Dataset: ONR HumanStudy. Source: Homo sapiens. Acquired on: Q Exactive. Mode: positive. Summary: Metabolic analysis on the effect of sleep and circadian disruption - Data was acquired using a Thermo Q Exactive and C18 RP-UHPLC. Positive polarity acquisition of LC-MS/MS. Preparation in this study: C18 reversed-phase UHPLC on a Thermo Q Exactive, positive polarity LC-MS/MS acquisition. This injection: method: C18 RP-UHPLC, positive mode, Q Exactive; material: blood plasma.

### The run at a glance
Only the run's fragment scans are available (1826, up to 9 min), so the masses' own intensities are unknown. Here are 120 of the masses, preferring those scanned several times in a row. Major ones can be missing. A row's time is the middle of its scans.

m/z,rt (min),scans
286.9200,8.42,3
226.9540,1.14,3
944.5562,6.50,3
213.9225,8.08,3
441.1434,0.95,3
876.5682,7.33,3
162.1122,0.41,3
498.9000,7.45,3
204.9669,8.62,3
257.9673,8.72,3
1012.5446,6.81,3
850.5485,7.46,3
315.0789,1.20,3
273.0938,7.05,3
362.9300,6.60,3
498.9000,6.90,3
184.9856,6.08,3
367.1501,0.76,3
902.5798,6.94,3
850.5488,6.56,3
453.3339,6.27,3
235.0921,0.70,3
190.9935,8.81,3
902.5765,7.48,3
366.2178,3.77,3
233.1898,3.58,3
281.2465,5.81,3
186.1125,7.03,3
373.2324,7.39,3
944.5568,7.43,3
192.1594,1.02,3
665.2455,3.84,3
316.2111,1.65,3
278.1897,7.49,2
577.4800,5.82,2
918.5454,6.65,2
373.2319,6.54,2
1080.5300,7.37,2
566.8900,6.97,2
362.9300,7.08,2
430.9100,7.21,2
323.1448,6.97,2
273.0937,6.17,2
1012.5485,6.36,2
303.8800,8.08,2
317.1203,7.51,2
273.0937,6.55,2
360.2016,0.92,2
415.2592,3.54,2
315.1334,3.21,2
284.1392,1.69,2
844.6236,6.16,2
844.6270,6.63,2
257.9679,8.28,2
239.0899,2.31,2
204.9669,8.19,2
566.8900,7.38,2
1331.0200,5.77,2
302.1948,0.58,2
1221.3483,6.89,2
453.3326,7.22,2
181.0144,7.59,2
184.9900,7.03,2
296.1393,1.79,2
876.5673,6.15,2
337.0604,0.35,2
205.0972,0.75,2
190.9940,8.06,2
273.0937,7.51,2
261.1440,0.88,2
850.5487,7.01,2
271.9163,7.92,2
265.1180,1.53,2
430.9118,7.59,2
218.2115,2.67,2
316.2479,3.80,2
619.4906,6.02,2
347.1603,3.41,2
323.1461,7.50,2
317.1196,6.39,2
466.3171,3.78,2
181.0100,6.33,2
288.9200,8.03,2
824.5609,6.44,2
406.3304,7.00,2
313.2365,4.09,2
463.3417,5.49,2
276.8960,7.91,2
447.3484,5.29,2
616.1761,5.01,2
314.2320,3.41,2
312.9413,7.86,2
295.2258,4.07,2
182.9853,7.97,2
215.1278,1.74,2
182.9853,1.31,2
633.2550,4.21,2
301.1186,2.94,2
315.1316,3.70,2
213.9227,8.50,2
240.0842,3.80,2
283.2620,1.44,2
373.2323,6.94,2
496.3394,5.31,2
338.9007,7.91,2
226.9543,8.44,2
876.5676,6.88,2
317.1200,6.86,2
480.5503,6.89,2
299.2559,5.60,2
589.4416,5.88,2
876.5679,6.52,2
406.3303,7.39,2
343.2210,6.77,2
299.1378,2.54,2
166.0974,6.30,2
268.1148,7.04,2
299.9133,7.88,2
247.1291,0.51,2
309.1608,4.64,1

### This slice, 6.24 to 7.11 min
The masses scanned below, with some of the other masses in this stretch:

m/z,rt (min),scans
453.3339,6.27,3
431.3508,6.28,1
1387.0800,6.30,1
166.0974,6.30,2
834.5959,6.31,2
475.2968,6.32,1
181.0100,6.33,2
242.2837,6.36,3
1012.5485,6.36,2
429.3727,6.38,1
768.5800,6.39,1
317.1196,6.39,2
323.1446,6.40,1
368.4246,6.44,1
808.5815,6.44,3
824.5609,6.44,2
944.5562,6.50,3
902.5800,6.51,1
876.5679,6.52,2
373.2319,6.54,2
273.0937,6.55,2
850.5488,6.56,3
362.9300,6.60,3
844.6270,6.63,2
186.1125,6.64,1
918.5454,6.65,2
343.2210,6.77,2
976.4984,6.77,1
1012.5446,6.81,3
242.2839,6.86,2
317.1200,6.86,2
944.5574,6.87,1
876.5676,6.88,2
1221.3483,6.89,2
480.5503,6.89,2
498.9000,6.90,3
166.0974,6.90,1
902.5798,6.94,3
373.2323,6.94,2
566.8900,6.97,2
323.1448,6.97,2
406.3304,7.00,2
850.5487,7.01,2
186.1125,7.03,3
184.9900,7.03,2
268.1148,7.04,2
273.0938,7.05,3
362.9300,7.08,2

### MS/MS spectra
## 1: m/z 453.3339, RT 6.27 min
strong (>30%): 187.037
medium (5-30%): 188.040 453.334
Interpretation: Tentative composition C28H46NaO3+. Estimated probability 0.58.
Candidates for C28H46O3 [M+Na]+, with the chance of each: Cc1c(O)cc2c(c1C=O)OC(C)(CCCC(C)CCCC(C)CCCC(C)C)CC2, p=11% | Cc1cc(O)c(C=O)c2c1OC(C)(CCCC(C)CCCC(C)CCCC(C)C)CC2, p=10% | CC(=O)c1c(O)ccc2c1OC(C)(CCCC(C)CCCC(C)CCCC(C)C)CC2, p=6% | CC(=O)c1cc2c(cc1O)OC(C)(CCCC(C)CCCC(C)CCCC(C)C)CC2, p=4% | something else, p=69%

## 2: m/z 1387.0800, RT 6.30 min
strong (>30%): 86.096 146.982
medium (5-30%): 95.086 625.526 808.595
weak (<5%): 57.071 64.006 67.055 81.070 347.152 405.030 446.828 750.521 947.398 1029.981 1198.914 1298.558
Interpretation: Fragments with one fitting formula: 95.086 C7H11+, 86.096 C5H12N+. Possible markers: 86.096 (leucine or isoleucine immonium).

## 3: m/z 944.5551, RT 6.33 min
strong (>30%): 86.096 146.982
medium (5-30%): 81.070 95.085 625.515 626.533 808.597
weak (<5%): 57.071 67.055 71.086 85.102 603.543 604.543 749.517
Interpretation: Fragments with one fitting formula: 95.085 C7H11+, 86.096 C5H12N+, 81.070 C6H9+.

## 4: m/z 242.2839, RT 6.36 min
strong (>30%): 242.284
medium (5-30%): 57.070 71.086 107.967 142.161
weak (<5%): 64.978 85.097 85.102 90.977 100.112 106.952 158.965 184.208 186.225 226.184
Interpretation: Composition C16H36N+; not identified further.

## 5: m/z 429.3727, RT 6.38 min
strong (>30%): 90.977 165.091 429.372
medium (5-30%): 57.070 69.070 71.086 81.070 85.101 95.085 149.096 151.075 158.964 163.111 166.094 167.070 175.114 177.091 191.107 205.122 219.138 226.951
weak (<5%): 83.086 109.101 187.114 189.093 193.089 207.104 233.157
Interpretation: Ion C29H49O2+, likely [M+H]+ of C29H48O2; structure open. Estimated probability 0.75.
Candidates, with the chance of each: Cc1c(C)c2c(c(C)c1O)CCC(C)(C=CCC(C)CCCC(C)CCCC(C)C)O2 as [M+H]+, p=13% | Cc1c(C)c2c(c(C)c1O)CCC(C)(CCCC(C)CCCC(C)CCCC(C)(C)O)O2 as [M+H-H2O]+, p=7% | 13-hydroxy-alpha-tocopherol, Cc1c(C)c2c(c(C)c1O)CCC(C)(CCCC(C)CCCC(C)CCCC(C)CO)O2 as [M+H-H2O]+, p=4% | something else, p=76%

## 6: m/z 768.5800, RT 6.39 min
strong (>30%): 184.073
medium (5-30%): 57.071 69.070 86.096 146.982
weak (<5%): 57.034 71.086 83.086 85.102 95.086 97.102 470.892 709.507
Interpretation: Fragments with one fitting formula: 86.096 C5H12N+, 69.070 C5H9+, 57.071 C4H9+.

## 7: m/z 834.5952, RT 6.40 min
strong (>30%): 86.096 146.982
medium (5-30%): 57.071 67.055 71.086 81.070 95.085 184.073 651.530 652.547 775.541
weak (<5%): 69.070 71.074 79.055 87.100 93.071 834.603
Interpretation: Ion C46H86NNaO8P+, likely [M+Na]+ of C46H86NO8P; structure open. Estimated probability 0.81. Likely class: Glycerophospholipids.

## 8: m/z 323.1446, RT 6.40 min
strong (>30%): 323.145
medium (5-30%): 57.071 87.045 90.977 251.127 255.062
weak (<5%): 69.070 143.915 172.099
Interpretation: Fragments with one fitting formula: 87.045 C4H7O2+, 69.070 C5H9+, 57.071 C4H9+.

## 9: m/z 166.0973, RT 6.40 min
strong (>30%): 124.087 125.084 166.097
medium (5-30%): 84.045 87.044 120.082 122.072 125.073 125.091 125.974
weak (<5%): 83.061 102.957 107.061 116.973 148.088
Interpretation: Neutral losses: C2H2O to 124.087. Ion C8H12N3O+, likely [M+H]+ of C8H11N3O; structure open. Estimated probability 0.87.
Candidates for C8H11N3O [M+H]+, with the chance of each: N-(2,5-dimethylpyrimidin-4-yl)acetamide, CC(=O)Nc1nc(C)ncc1C (in silico), p=9% | CC(=O)Nc1cnc(C)nc1C (in silico), p=4% | CC(=O)Nc1nc(C)cnc1C (in silico), p=4% | something else, p=83%

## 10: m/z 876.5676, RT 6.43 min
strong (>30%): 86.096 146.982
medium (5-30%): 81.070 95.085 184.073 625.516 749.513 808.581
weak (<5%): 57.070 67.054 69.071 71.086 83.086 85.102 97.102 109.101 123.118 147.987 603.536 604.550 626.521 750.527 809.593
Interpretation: Fragments with one fitting formula: 95.085 C7H11+, 86.096 C5H12N+, 81.070 C6H9+.

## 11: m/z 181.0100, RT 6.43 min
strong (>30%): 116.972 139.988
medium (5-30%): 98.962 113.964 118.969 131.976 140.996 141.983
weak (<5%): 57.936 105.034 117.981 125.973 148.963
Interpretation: Reads as inorganic or metal-containing ion. This scan alone may not settle the call. Estimated probability 0.72.

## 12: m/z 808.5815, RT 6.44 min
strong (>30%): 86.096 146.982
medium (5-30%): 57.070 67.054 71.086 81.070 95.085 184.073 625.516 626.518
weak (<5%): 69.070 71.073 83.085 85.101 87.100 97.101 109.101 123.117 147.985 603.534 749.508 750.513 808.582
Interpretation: Ion C44H84NNaO8P+, likely [M+Na]+ of C44H84NO8P; structure open. Estimated probability 0.73.

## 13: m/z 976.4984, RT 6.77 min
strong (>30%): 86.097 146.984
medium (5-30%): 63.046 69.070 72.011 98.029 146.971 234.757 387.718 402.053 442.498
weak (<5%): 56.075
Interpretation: Fragments with one fitting formula: 86.097 C5H12N+, 69.070 C5H9+. Possible markers: 86.097 (leucine or isoleucine immonium).

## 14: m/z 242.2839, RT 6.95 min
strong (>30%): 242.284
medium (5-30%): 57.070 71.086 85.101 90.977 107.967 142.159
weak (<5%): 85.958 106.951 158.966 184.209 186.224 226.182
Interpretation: Composition C16H36N+; not identified further.

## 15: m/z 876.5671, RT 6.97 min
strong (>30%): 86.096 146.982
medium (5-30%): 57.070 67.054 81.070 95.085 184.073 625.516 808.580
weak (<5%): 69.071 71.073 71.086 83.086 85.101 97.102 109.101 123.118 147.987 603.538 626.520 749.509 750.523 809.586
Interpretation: Fragments with one fitting formula: 95.085 C7H11+, 86.096 C5H12N+, 81.070 C6H9+, 67.054 C5H7+, 57.070 C4H9+.

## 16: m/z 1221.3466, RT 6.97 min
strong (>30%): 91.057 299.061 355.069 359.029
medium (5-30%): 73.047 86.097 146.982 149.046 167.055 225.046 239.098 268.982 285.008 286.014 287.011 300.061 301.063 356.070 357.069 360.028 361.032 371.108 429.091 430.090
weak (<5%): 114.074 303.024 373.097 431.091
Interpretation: Reads as siloxane background ion. Estimated probability 0.95.

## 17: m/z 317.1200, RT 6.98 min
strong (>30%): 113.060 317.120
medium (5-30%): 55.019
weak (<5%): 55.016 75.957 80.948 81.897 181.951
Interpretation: Ion C12H22NaO8+, likely [M+Na]+ of C12H22O8; structure open. Another ion of the same compound would help confirm this. Estimated probability 0.74.

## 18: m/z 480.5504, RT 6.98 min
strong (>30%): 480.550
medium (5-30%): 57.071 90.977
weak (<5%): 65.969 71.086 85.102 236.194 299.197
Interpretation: Tentative composition C33H70N+. This scan alone may not settle the call. Estimated probability 0.80.
Candidates for C33H69N [M+H]+, with the chance of each: N-hexadecyl-N-methylhexadecan-1-amine, CCCCCCCCCCCCCCCCN(C)CCCCCCCCCCCCCCCC, p=9% | N-methyldotriacontan-1-amine, CCCCCCCCCCCCCCCCCCCCCCCCCCCCCCCCNC, p=3% | something else, p=88%

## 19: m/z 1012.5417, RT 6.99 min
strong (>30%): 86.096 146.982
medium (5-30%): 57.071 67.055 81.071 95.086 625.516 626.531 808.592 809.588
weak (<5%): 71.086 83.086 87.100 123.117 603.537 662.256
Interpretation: Fragments with one fitting formula: 95.086 C7H11+, 86.096 C5H12N+, 81.071 C6H9+, 67.055 C5H7+, 57.071 C4H9+. Possible markers: 86.096 (leucine or isoleucine immonium).

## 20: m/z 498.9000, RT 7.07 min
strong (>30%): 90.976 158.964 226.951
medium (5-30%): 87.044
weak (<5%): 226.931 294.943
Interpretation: Reads as salt cluster ion. Estimated probability 0.96.

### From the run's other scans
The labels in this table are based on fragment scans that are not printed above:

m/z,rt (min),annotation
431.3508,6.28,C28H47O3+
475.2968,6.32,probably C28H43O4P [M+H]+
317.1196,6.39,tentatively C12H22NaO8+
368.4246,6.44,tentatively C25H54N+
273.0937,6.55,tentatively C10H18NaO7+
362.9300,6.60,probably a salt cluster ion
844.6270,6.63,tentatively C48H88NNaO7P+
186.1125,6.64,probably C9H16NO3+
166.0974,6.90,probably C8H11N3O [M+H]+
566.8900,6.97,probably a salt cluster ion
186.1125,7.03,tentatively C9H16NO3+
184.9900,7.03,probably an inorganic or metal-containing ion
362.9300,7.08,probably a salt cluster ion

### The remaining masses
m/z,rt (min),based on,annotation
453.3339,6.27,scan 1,tentatively C28H46NaO3+
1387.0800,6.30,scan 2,unknown
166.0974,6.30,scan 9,probably C8H11N3O [M+H]+
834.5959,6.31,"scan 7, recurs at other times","probably C46H86NO8P [M+Na]+ (perhaps background, or a peak's tail)"
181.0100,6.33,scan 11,probably an inorganic or metal-containing ion
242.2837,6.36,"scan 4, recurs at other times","probably C16H36N+ (perhaps background, or a peak's tail)"
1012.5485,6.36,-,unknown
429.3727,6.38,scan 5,probably C29H48O2 [M+H]+
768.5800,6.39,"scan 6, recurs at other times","unknown (perhaps background, or a peak's tail)"
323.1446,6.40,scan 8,unknown
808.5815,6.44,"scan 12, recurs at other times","probably C44H84NO8P [M+Na]+ (perhaps background, or a peak's tail)"
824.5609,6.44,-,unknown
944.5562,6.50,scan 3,unknown
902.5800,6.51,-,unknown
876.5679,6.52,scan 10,unknown
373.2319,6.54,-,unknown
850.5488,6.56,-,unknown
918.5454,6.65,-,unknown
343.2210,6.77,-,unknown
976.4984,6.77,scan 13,unknown
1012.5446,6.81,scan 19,unknown
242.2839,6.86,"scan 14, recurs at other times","probably C16H36N+ (perhaps background, or a peak's tail)"
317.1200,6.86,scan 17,probably C12H22O8 [M+Na]+
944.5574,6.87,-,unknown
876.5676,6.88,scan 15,unknown
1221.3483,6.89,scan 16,probably a siloxane background ion
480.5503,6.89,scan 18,tentatively C33H70N+
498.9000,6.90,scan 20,probably a salt cluster ion
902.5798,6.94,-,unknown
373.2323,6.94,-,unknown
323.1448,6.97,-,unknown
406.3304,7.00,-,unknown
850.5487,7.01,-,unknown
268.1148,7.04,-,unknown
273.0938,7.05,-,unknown